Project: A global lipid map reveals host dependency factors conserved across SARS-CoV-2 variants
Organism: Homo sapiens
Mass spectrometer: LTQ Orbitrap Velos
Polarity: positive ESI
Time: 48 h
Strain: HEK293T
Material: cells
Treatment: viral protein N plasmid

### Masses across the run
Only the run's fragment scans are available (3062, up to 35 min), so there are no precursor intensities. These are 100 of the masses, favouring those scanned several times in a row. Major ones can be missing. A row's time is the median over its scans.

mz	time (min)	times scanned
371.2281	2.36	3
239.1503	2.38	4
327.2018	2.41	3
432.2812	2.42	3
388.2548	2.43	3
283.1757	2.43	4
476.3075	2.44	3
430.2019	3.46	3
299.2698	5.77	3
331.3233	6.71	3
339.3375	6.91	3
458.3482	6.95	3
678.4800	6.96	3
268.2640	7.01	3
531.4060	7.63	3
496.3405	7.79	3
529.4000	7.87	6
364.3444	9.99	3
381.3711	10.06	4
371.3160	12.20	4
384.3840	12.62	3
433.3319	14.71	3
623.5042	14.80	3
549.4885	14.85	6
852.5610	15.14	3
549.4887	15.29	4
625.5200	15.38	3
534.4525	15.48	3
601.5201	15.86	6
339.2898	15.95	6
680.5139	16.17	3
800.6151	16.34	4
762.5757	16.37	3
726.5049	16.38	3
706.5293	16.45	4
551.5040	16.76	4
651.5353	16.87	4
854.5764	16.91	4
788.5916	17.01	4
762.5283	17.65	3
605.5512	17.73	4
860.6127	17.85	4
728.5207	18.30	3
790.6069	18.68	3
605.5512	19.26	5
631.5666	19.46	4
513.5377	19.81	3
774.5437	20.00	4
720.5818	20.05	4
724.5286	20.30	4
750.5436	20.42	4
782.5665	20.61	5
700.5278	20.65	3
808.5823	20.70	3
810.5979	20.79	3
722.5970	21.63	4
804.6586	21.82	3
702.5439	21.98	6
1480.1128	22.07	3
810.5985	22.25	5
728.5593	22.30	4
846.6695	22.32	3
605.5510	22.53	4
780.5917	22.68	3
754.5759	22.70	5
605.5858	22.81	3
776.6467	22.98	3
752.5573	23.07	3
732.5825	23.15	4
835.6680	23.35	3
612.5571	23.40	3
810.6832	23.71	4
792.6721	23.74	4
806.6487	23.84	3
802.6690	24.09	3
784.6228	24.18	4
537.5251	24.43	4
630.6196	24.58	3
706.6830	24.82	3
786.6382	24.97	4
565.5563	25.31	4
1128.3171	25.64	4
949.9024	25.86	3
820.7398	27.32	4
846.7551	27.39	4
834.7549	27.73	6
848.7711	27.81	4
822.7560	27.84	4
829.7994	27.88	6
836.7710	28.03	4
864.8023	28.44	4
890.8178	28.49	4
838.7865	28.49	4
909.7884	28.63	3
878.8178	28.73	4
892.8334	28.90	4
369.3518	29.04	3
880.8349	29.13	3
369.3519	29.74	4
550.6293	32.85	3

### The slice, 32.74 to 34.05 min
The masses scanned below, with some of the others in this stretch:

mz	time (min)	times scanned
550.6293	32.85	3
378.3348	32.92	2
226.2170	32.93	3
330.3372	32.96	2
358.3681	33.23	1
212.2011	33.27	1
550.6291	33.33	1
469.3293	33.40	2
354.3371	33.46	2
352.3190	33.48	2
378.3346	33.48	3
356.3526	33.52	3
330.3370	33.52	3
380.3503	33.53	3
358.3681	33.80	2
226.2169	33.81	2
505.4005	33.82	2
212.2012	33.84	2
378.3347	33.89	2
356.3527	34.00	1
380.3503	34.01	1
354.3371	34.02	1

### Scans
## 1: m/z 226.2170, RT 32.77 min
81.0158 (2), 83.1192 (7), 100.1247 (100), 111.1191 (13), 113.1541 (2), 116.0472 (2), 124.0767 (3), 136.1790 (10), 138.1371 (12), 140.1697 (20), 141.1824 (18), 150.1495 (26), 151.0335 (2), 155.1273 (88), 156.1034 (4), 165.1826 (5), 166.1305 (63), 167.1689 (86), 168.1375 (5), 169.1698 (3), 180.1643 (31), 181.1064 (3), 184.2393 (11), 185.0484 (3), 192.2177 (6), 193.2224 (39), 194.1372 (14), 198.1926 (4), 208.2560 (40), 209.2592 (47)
Tentative composition C14H28NO+. Much of the strong signal is not assigned to this ion.

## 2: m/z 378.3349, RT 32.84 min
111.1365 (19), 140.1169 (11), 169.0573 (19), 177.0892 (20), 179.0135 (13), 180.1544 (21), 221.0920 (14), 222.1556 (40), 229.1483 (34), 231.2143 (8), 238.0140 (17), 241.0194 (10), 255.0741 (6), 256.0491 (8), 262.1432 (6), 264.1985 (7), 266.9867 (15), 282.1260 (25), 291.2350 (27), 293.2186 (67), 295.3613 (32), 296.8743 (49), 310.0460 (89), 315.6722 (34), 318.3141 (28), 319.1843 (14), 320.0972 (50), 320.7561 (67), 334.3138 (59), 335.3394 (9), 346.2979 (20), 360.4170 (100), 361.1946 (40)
Tentative composition C22H45NNaO2+. This ion alone may not settle the call. Much of the strong signal is not assigned to this ion.

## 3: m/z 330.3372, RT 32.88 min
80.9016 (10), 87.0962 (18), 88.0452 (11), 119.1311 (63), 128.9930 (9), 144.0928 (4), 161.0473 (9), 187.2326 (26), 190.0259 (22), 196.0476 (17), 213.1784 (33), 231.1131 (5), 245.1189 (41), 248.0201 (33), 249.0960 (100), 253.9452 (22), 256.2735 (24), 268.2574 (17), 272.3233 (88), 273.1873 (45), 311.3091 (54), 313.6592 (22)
Tentative composition C20H44NO2+. Much of the strong signal is not assigned to this ion.

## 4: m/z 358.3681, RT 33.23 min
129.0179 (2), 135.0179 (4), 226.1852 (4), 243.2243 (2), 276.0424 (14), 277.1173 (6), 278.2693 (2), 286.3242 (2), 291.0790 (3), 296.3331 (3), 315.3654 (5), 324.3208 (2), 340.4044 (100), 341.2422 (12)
Tentative composition C22H48NO2+.

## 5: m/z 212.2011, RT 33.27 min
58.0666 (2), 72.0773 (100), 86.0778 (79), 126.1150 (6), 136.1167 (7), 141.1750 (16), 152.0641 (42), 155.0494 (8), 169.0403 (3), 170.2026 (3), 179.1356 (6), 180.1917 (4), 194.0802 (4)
Tentative composition C13H26NO+. A better scan would help confirm this. Much of the strong signal is not assigned to this ion.

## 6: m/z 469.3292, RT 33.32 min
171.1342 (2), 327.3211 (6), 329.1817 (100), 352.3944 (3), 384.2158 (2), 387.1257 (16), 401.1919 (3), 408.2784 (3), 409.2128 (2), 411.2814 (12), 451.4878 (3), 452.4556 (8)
Tentative composition C28H46NaO4+. A better scan would help confirm this. Much of the strong signal is not assigned to this ion.

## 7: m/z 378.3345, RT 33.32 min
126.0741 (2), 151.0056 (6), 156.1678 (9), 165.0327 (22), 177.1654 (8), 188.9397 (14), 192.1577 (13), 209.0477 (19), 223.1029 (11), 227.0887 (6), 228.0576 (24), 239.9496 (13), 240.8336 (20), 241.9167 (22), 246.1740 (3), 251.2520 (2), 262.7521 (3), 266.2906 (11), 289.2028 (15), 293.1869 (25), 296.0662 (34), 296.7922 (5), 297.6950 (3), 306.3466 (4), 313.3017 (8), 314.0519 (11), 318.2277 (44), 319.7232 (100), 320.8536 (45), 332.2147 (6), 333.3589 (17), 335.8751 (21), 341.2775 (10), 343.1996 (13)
The ion is C22H45NNaO2+. This ion alone may not settle the call. Much of the strong signal is not assigned to this ion.

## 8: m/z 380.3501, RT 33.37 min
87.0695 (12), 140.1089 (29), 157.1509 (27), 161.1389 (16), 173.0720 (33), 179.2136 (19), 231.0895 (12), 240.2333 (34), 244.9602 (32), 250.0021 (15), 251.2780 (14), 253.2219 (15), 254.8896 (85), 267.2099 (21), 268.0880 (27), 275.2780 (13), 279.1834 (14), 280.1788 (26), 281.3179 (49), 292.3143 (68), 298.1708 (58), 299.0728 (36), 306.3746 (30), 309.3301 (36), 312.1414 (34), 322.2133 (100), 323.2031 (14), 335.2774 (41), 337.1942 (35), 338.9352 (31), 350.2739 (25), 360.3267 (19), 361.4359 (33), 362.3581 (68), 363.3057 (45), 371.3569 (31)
The ion is C22H47NNaO2+. This ion alone may not settle the call.

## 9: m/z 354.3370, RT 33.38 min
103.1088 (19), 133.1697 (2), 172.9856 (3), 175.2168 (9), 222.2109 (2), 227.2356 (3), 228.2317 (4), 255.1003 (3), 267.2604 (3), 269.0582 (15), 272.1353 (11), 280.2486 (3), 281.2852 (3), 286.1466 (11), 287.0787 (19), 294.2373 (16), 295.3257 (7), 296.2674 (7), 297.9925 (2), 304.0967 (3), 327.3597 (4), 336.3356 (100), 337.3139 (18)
Tentative composition C22H44NO2+. Much of the strong signal is not assigned to this ion.

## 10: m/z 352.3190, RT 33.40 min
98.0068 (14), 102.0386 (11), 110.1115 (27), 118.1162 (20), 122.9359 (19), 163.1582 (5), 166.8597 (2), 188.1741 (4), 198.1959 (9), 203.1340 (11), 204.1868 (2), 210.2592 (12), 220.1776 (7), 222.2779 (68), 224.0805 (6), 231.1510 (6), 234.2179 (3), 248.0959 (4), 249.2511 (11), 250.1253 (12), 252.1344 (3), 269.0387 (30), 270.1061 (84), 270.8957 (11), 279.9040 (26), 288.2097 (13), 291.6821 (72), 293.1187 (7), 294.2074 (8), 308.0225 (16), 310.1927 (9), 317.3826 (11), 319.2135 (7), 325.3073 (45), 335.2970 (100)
Tentative composition C20H43NNaO2+. This ion alone may not settle the call. Much of the strong signal is not assigned to this ion.

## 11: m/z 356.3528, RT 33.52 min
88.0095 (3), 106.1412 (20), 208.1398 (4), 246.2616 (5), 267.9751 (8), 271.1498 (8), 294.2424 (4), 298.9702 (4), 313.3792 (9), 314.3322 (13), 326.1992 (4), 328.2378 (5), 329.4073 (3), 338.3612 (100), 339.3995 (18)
Tentative composition C22H46NO2+. Much of the strong signal is not assigned to this ion.

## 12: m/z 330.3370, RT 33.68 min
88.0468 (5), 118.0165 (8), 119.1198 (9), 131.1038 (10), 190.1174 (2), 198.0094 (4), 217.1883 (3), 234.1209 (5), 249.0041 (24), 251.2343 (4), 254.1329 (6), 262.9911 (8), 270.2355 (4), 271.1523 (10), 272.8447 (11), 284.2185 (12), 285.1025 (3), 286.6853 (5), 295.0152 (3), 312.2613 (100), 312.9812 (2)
Tentative composition C20H44NO2+. Much of the strong signal is not assigned to this ion.

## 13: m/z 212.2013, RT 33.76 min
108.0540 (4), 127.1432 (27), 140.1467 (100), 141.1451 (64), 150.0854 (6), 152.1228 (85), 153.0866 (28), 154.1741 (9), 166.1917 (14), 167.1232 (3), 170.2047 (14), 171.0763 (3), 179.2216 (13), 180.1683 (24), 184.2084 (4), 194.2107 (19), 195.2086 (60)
Tentative composition C13H26NO+. Much of the strong signal is not assigned to this ion.

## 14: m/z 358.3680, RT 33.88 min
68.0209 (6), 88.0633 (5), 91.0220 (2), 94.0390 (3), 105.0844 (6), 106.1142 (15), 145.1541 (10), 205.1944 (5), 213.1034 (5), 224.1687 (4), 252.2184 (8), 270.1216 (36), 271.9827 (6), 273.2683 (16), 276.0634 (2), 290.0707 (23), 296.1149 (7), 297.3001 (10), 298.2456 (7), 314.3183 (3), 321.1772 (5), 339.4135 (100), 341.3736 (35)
Tentative composition C22H48NO2+.

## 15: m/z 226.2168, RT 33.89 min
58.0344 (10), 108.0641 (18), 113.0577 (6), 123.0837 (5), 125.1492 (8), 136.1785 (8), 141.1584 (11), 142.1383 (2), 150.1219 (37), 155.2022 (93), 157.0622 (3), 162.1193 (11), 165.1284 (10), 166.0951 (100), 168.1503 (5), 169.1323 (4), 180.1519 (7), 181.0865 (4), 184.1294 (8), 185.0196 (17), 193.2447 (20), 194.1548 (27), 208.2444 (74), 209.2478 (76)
Tentative composition C14H28NO+. A better scan would help confirm this. Much of the strong signal is not assigned to this ion.

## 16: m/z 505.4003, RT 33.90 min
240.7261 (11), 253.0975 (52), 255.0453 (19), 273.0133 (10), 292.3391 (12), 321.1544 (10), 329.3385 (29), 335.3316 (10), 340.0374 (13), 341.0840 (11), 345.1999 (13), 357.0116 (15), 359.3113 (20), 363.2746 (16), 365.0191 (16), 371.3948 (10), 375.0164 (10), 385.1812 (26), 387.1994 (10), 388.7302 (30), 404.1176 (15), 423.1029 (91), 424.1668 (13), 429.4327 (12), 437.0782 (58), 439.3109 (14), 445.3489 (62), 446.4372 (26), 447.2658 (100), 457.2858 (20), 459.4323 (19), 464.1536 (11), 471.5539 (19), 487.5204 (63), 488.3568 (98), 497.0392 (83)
Tentative composition C30H53N2O4+. A better scan would help confirm this. Much of the strong signal is not assigned to this ion.

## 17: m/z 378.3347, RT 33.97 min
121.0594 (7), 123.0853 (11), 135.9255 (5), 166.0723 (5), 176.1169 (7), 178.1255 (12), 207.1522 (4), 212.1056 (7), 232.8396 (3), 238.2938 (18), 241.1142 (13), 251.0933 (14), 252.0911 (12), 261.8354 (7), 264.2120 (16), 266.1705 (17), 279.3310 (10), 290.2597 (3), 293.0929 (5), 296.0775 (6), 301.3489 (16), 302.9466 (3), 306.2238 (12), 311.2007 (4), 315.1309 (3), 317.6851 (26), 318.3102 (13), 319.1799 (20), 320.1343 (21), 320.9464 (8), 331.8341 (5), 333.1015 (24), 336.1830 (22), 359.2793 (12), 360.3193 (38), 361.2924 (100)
Tentative composition C22H45NNaO2+. This ion alone may not settle the call. Much of the strong signal is not assigned to this ion.

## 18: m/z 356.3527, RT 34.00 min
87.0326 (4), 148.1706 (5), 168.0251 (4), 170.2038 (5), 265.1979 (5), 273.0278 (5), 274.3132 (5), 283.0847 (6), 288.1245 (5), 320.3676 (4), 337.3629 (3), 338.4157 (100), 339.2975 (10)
The ion is C22H46NO2+. Much of the strong signal is not assigned to this ion.

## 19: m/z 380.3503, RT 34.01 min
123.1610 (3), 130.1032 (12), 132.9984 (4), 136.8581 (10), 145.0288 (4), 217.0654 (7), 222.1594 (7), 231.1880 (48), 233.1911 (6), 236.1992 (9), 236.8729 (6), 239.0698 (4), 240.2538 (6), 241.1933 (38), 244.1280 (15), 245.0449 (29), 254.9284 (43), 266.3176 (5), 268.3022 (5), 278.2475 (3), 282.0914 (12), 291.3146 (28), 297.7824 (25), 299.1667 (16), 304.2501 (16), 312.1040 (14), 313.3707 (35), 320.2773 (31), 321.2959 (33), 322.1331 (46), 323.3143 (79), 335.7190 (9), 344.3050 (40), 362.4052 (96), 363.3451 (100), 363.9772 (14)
Tentative composition C22H47NNaO2+. This ion alone may not settle the call. Much of the strong signal is not assigned to this ion.

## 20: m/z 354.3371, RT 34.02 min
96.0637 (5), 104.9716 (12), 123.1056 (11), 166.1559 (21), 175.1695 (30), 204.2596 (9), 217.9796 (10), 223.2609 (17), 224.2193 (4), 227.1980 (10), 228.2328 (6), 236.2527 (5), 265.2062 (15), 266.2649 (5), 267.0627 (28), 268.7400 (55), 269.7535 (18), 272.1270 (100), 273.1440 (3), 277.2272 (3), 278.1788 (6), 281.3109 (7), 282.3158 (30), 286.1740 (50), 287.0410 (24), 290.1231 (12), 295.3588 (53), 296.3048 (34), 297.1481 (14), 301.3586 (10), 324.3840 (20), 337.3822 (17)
Tentative composition C22H44NO2+. Much of the strong signal is not assigned to this ion.

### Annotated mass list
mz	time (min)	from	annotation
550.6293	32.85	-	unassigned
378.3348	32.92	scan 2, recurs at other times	tentatively C22H45NNaO2+ (the spectrum may be mixed) (perhaps background, or a peak's tail)
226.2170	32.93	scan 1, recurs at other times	tentatively C14H28NO+ (the spectrum may be mixed) (perhaps background, or a peak's tail)
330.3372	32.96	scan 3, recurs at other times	tentatively C20H44NO2+ (the spectrum may be mixed) (perhaps background, or a peak's tail)
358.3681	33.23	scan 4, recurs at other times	tentatively C22H48NO2+ (perhaps background, or a peak's tail)
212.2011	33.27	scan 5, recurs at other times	tentatively C13H26NO+ (the spectrum may be mixed) (perhaps background, or a peak's tail)
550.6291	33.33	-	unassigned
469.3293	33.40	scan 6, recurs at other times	tentatively C28H46NaO4+ (the spectrum may be mixed) (perhaps background, or a peak's tail)
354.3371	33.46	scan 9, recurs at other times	tentatively C22H44NO2+ (the spectrum may be mixed) (perhaps background, or a peak's tail)
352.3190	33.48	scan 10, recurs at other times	tentatively C20H43NNaO2+ (the spectrum may be mixed) (perhaps background, or a peak's tail)
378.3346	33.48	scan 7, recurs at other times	probably C22H45NNaO2+ (the spectrum may be mixed) (perhaps background, or a peak's tail)
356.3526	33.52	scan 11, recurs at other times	tentatively C22H46NO2+ (the spectrum may be mixed) (perhaps background, or a peak's tail)
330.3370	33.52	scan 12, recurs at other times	tentatively C20H44NO2+ (the spectrum may be mixed) (perhaps background, or a peak's tail)
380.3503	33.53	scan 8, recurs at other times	probably C22H47NNaO2+ (perhaps background, or a peak's tail)
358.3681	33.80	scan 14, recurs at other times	tentatively C22H48NO2+ (perhaps background, or a peak's tail)
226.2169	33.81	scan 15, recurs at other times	tentatively C14H28NO+ (the spectrum may be mixed) (perhaps background, or a peak's tail)
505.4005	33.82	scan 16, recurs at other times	tentatively C30H53N2O4+ (the spectrum may be mixed) (perhaps background, or a peak's tail)
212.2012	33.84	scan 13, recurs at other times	tentatively C13H26NO+ (the spectrum may be mixed) (perhaps background, or a peak's tail)
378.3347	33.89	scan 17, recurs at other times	tentatively C22H45NNaO2+ (the spectrum may be mixed) (perhaps background, or a peak's tail)
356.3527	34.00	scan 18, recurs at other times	probably C22H46NO2+ (the spectrum may be mixed) (perhaps background, or a peak's tail)
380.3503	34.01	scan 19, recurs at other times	tentatively C22H47NNaO2+ (the spectrum may be mixed) (perhaps background, or a peak's tail)
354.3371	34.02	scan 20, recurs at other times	tentatively C22H44NO2+ (the spectrum may be mixed) (perhaps background, or a peak's tail)